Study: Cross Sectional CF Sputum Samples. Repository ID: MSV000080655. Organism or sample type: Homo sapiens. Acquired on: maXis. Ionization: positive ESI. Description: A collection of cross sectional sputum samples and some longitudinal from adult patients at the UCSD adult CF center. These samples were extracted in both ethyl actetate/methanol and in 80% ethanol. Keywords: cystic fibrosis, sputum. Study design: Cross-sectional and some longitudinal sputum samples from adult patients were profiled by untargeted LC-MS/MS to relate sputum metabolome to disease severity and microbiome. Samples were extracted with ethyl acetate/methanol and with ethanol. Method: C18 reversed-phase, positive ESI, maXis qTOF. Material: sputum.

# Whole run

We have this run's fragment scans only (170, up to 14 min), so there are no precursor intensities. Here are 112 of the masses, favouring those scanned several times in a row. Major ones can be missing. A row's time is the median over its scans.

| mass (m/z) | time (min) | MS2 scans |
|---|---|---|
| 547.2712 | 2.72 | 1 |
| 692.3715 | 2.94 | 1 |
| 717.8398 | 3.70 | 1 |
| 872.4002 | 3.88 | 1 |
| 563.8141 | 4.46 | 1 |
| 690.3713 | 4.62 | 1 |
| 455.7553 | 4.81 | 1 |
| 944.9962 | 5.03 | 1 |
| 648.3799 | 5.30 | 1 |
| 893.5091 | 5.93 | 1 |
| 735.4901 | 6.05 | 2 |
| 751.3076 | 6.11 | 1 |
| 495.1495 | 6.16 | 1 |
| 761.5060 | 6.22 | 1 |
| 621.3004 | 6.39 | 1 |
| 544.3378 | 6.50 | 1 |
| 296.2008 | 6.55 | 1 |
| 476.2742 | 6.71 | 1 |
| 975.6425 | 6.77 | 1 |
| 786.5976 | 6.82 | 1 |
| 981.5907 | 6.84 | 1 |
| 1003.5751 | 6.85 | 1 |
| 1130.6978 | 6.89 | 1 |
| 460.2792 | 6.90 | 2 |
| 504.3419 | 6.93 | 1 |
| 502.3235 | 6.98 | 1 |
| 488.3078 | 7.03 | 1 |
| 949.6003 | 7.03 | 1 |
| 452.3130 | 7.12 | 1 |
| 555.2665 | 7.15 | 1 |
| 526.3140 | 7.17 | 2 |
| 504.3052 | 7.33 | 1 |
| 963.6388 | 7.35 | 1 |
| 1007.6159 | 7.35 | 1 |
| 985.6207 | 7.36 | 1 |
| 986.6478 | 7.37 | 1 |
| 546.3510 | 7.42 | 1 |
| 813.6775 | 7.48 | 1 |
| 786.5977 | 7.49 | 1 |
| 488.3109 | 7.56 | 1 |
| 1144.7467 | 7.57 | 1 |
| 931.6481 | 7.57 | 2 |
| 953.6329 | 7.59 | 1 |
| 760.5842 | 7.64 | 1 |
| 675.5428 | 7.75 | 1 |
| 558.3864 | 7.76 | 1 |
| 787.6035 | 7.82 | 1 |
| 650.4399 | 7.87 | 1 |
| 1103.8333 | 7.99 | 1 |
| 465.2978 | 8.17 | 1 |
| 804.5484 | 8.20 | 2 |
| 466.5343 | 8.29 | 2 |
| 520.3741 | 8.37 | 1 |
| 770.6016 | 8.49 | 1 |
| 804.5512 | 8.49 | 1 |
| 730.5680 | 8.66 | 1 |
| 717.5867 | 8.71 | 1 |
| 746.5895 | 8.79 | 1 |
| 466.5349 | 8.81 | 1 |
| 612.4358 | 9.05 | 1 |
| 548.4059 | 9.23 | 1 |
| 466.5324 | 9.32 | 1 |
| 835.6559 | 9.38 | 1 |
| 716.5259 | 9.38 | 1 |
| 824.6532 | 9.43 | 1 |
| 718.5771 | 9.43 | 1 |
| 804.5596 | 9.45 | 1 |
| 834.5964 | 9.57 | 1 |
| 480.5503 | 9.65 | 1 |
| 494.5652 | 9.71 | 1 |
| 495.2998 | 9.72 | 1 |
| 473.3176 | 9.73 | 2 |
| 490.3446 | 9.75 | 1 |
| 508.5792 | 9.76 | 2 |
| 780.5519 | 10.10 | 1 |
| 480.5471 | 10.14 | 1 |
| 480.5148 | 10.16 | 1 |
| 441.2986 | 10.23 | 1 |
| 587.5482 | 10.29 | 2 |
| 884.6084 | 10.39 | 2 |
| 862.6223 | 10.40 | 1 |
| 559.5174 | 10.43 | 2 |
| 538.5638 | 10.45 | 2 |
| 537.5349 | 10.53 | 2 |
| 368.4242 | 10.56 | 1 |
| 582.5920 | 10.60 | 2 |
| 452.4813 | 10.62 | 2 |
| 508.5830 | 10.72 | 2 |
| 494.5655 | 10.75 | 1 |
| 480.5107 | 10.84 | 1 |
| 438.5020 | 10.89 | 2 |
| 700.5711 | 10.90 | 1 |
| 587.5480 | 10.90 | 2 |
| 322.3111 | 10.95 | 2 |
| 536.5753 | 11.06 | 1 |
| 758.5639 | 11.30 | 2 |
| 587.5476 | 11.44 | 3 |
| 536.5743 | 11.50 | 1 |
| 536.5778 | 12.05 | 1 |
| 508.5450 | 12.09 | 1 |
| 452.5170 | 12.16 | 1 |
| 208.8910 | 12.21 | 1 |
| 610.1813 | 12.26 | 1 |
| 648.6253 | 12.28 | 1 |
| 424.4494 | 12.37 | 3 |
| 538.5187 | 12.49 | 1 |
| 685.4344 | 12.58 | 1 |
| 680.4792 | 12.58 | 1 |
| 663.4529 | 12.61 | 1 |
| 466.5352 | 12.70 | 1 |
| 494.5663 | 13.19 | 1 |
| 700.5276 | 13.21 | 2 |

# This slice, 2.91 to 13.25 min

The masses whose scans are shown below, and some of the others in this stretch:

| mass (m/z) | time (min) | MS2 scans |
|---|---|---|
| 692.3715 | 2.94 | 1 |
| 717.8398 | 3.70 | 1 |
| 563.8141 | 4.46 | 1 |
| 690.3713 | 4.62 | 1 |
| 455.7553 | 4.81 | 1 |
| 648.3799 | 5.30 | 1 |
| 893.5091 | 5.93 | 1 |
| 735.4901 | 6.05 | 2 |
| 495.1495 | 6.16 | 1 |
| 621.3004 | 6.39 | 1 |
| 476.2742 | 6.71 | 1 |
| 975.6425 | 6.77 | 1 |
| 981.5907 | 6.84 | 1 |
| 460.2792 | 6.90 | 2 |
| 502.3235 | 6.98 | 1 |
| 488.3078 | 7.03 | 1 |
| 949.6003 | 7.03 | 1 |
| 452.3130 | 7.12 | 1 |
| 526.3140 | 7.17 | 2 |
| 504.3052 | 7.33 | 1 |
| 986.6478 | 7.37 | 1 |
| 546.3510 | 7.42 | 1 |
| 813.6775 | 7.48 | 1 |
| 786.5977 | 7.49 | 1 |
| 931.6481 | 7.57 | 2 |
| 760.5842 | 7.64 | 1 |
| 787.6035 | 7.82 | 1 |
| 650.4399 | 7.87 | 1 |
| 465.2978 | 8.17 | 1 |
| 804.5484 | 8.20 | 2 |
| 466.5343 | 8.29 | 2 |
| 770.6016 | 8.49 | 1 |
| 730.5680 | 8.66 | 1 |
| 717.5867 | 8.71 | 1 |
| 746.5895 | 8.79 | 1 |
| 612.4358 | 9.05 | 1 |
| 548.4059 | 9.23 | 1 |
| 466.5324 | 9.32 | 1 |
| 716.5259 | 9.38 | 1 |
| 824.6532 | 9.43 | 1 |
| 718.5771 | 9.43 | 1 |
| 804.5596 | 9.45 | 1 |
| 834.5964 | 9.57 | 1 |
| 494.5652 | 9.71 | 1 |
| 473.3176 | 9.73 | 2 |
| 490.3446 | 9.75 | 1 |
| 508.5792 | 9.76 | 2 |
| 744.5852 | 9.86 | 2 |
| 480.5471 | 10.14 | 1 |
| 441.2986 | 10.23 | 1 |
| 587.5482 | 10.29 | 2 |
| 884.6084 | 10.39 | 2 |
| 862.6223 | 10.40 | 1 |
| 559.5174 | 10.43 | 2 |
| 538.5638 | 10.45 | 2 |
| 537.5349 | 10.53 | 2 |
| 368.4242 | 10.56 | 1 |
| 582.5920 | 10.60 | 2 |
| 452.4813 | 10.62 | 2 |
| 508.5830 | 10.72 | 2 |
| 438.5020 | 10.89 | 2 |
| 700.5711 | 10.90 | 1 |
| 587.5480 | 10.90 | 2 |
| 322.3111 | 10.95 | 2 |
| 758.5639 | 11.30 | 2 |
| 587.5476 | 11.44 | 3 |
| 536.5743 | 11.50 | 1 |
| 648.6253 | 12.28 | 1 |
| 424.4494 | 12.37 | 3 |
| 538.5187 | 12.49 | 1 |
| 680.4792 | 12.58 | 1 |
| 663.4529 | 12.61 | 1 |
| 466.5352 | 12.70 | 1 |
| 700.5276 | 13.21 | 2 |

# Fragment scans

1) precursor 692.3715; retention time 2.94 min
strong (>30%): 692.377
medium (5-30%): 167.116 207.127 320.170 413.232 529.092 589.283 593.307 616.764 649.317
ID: C40H47FN7O3+ fits the precursor's mass; [M+H]+ of C40H46FN7O3. Structure not assigned.
Peaks: 167.116 = C7H13N5+•; 320.170 = C15H22N5O3+; 593.307 = C35H38FN6O2+ loss of C5H9NO; 649.317 = C37H40FN7O3+•; 692.377 = C40H47FN7O3+ precursor

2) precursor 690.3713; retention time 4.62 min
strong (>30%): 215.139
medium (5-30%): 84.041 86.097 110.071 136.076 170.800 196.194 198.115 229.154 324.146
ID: Small ions: 86.097 C5H12N+.

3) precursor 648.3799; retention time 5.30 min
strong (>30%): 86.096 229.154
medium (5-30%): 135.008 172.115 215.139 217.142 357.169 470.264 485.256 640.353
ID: Small ions: 86.096 C5H12N+.

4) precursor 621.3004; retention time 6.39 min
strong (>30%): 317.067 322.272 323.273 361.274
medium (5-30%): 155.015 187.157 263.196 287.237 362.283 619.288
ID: Best ion formula, uncertain: C29H50O12P+. A better scan would help confirm this.

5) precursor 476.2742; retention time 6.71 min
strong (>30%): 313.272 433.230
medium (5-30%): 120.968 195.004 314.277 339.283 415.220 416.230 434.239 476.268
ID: Tentative: LPE 16:0 (C21H44NO7P, [M+Na]+).
Peaks: 120.968 = C2H2O4P+; 313.272 = C19H37O3+; 415.220 = C19H37NaO6P+ loss of C2H7NO; 433.230 = C19H39NaO7P+ loss of C2H5N

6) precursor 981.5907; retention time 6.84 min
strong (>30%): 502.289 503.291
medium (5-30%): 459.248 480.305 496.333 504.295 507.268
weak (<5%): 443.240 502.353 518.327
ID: Best ion formula, uncertain: C46H92N2NaO14P2+. This ion alone may not settle the call. (p = 0.69)

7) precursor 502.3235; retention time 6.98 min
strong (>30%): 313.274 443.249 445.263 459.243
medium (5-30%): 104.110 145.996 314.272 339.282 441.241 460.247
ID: Losses from the precursor: C3H9N to 443.249.

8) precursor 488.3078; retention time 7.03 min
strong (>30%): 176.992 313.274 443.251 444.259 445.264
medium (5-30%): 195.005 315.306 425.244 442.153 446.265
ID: A weak lead: LPE O-18:1, C23H48NO6P, [M+Na]+. A better scan would help confirm this. (p = 0.61).
Peaks: 176.992 = C3H7NaO5P+; 313.274 = C19H37O3+; 443.251 = C21H41NaO6P+ loss of C2H7N

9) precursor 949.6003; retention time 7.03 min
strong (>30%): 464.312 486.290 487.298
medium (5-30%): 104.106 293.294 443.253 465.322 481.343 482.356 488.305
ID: Best ion formula, uncertain: C46H92N2NaO12P2+. This ion alone may not settle the call. (p = 0.72).
Peaks: 104.106 = C5H14NO+

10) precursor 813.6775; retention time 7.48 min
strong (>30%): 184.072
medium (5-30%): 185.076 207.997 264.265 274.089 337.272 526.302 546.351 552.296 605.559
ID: A weak lead: SM 42:2;O2, C47H93N2O6P, [M+H]+. A better scan would help confirm this. (p = 0.66).
Peaks: 184.072 = C5H15NO4P+

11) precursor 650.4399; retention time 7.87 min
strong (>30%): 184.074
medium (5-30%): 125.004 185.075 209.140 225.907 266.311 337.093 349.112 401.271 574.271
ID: Likely formula C33H64NO9P ([M+H]+, ion C33H65NO9P+). (p = 0.81). Class: Glycerophospholipids.
Peaks: 209.140 = C12H19NO2+•

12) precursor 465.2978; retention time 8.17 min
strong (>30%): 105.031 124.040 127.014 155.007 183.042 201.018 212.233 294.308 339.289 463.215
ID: Small ions: 124.040 C6H6NO2+.

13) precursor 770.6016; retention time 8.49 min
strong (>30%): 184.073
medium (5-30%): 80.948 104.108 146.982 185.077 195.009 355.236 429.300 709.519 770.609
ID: Likely formula C44H84NO7P ([M+H]+, ion C44H85NO7P+). (p = 0.75).
Peaks: 104.108 = C5H14NO+; 184.073 = C5H15NO4P+; 770.609 = C44H85NO7P+ precursor

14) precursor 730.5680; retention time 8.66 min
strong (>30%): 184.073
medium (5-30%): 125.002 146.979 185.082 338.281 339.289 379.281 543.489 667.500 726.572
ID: Best ion formula, uncertain: C41H81NO7P+.
Peaks: 184.073 = C5H15NO4P+; 185.082 = C9H13O4+; 338.281 = C17H41NO3P+; 339.289 = C21H39O3+; 543.489 = C33H68O3P+

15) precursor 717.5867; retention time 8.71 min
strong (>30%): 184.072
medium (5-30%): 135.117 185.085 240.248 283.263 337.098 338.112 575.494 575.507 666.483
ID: Best ion formula, uncertain: C40H82N2O6P+. (p = 0.75).
Peaks: 135.117 = C10H15+; 184.072 = C5H15NO4P+; 283.263 = C18H35O2+

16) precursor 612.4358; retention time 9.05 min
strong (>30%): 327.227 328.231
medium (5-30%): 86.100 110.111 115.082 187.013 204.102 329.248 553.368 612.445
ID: Not annotated.

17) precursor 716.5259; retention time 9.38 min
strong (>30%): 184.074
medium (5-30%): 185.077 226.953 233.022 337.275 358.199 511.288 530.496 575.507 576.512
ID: The ion is C39H75NO8P+. A better scan would help confirm this. (p = 0.91).
Peaks: 184.074 = C5H15NO4P+; 337.275 = C21H37O3+; 575.507 = C37H67O4+; 576.512 = C33H71NO4P+

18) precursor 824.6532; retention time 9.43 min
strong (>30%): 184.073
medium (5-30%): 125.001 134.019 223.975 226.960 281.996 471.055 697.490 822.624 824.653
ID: Level 3: PC O-40:4 | C48H90NO7P | [M+H]+.
Peaks: 184.073 = C5H15NO4P+; 824.653 = C48H91NO7P+ precursor

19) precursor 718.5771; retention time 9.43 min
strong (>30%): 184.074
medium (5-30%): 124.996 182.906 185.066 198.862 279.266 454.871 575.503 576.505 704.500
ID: [M+H]+ of PC O-32:1, C40H80NO7P (rule-based lipid annotation).
Peaks: 184.074 = C5H15NO4P+; 575.503 = C37H67O4+

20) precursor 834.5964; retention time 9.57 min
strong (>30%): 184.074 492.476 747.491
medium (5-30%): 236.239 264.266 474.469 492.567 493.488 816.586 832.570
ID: PC 40:6, C48H84NO8P, [M+H]+; phosphatidylcholine by its class-specific fragments.
Peaks: 184.074 = C5H15NO4P+; 474.469 = C32H60NO+; 492.476 = C32H62NO2+; 747.491 = C43H72O8P+ loss of C5H13N; 816.586 = C48H83NO7P+ loss of H2O

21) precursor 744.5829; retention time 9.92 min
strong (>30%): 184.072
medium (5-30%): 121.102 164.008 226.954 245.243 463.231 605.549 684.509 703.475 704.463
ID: Small ions: 121.102 C9H13+.

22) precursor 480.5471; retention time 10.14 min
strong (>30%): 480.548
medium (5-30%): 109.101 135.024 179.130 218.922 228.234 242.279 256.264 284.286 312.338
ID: Small ions: 109.101 C8H13+.

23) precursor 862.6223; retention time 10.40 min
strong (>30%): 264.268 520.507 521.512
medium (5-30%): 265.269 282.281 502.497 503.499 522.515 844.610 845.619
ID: C46H87NO13, seen as [M+H]+: Hex2Cer 18:1;O2/16:0.
Peaks: 264.268 = C18H34N+; 282.281 = C18H36NO+; 502.497 = C34H64NO+; 520.507 = C34H66NO2+; 845.619 = C46H87NO12+•

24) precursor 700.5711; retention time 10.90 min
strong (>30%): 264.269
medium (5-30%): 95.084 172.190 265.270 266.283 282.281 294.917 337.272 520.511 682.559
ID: Level 3: HexCer 18:1;O2/16:0 | C40H77NO8 | [M+H]+.
Peaks: 264.269 = C18H34N+; 266.283 = C18H36N+; 337.272 = C21H37O3+; 520.511 = C34H66NO2+; 682.559 = C40H76NO7+ loss of H2O

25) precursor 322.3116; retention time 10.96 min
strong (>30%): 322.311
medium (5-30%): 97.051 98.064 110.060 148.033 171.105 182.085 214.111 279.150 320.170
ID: Small ions: 110.060 C6H8NO+.

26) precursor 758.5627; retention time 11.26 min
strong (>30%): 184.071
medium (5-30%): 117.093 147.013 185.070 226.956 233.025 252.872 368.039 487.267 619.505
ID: Best ion formula, uncertain: C42H81NO8P+. A better scan would help confirm this.

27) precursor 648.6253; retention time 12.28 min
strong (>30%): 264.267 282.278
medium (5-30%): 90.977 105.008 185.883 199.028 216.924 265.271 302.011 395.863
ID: Cer 18:1;O2/24:1, C42H81NO3, [M+H]+; ceramide by its class-specific fragments.
Peaks: 264.267 = C18H34N+; 282.278 = C18H36NO+

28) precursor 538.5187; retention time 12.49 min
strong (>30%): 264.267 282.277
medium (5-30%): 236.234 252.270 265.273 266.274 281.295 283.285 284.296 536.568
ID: Lipid: Cer 18:1;O2/16:0 (C34H67NO3, [M+H]+).
Peaks: 264.267 = C18H34N+; 284.296 = C18H38NO+

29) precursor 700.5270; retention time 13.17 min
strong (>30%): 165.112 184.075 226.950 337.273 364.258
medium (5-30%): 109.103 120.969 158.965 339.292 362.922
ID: Best ion formula, uncertain: C39H75NO7P+.

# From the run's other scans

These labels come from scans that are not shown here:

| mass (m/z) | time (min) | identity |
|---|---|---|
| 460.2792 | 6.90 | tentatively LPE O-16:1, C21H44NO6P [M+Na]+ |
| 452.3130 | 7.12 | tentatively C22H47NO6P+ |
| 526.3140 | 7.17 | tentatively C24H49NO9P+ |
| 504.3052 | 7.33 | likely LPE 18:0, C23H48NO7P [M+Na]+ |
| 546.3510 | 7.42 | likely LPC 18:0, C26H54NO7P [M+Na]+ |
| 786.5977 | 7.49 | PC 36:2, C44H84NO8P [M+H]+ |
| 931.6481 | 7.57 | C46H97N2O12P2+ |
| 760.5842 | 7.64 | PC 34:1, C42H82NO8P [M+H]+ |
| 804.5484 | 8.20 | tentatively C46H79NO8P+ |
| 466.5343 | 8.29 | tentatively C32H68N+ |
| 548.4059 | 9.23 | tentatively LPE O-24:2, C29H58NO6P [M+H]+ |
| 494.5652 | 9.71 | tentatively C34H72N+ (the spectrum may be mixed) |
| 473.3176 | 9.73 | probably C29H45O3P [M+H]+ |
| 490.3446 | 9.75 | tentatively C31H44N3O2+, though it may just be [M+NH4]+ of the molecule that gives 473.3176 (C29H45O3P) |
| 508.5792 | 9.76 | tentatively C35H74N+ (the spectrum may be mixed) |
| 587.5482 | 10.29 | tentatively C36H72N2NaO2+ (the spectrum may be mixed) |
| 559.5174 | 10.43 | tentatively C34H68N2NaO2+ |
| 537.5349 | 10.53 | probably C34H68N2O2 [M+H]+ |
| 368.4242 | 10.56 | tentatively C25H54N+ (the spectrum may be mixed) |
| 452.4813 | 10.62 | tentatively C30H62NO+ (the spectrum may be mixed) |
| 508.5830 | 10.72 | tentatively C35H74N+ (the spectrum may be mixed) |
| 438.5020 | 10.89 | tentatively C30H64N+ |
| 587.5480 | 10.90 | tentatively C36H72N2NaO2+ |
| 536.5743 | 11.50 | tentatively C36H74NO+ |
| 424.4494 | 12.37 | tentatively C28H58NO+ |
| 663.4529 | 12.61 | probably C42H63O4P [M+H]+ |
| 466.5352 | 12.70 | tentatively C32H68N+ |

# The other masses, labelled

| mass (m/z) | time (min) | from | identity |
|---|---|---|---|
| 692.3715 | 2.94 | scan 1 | probably C40H46FN7O3 [M+H]+ |
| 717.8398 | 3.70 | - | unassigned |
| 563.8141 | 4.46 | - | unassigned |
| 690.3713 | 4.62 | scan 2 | unassigned |
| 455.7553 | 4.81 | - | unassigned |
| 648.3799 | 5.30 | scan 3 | unassigned |
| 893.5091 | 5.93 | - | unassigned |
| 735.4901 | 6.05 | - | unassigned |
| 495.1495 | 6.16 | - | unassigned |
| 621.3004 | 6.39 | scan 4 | tentatively C29H50O12P+ |
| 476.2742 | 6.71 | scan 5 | tentatively LPE 16:0 or an isomer, C21H44NO7P [M+Na]+ |
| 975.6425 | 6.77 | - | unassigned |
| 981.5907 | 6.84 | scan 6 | tentatively C46H92N2NaO14P2+ |
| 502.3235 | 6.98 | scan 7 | unassigned |
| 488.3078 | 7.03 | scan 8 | tentatively LPE O-18:1, C23H48NO6P [M+Na]+ |
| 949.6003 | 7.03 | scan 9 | tentatively C46H92N2NaO12P2+ |
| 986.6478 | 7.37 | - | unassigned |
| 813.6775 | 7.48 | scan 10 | tentatively SM 42:2;O2, C47H93N2O6P [M+H]+ |
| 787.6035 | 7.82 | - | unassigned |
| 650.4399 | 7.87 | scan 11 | probably C33H64NO9P [M+H]+ |
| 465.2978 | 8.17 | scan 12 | unassigned |
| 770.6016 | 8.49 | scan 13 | probably C44H84NO7P [M+H]+ |
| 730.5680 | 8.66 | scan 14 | tentatively C41H81NO7P+ |
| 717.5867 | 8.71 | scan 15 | tentatively C40H82N2O6P+ |
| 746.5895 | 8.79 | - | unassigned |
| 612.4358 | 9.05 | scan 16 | unassigned |
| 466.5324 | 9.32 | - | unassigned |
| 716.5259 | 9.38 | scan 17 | probably C39H75NO8P+ |
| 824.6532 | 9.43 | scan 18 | PC O-40:4, C48H90NO7P [M+H]+ |
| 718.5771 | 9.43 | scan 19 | PC O-32:1, C40H80NO7P [M+H]+ |
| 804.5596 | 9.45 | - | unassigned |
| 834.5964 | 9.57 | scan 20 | PC 40:6, C48H84NO8P [M+H]+ |
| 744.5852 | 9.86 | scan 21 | unassigned |
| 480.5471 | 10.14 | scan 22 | unassigned |
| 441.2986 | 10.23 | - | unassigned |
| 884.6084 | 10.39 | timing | probably [M+Na]+ of the molecule that gives 862.6223 (putatively Hex2Cer 18:1;O2/16:0) |
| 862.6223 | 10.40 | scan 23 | putatively Hex2Cer 18:1;O2/16:0, C46H87NO13 [M+H]+ |
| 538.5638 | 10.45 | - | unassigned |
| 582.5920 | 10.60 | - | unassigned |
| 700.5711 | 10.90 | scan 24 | HexCer 18:1;O2/16:0, C40H77NO8 [M+H]+ |
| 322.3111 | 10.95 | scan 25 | unassigned |
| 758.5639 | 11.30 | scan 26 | tentatively C42H81NO8P+ |
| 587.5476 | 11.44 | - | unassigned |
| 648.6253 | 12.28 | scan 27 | Cer 18:1;O2/24:1, C42H81NO3 [M+H]+ |
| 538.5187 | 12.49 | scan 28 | Cer 18:1;O2/16:0, C34H67NO3 [M+H]+ |
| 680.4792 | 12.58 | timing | probably [M+NH4]+ of the molecule that gives 663.4529 (C42H63O4P) |
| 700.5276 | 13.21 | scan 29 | tentatively C39H75NO7P+ |

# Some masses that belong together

- At 10.40 min, 2 masses probably come from one molecule, putatively Hex2Cer 18:1;O2/16:0 (C46H87NO13): 862.6223 [M+H]+ and 884.6084 [M+Na]+.
- At 12.61 min, 2 masses probably come from one molecule, C42H63O4P: 663.4529 [M+H]+ and 680.4792 [M+NH4]+.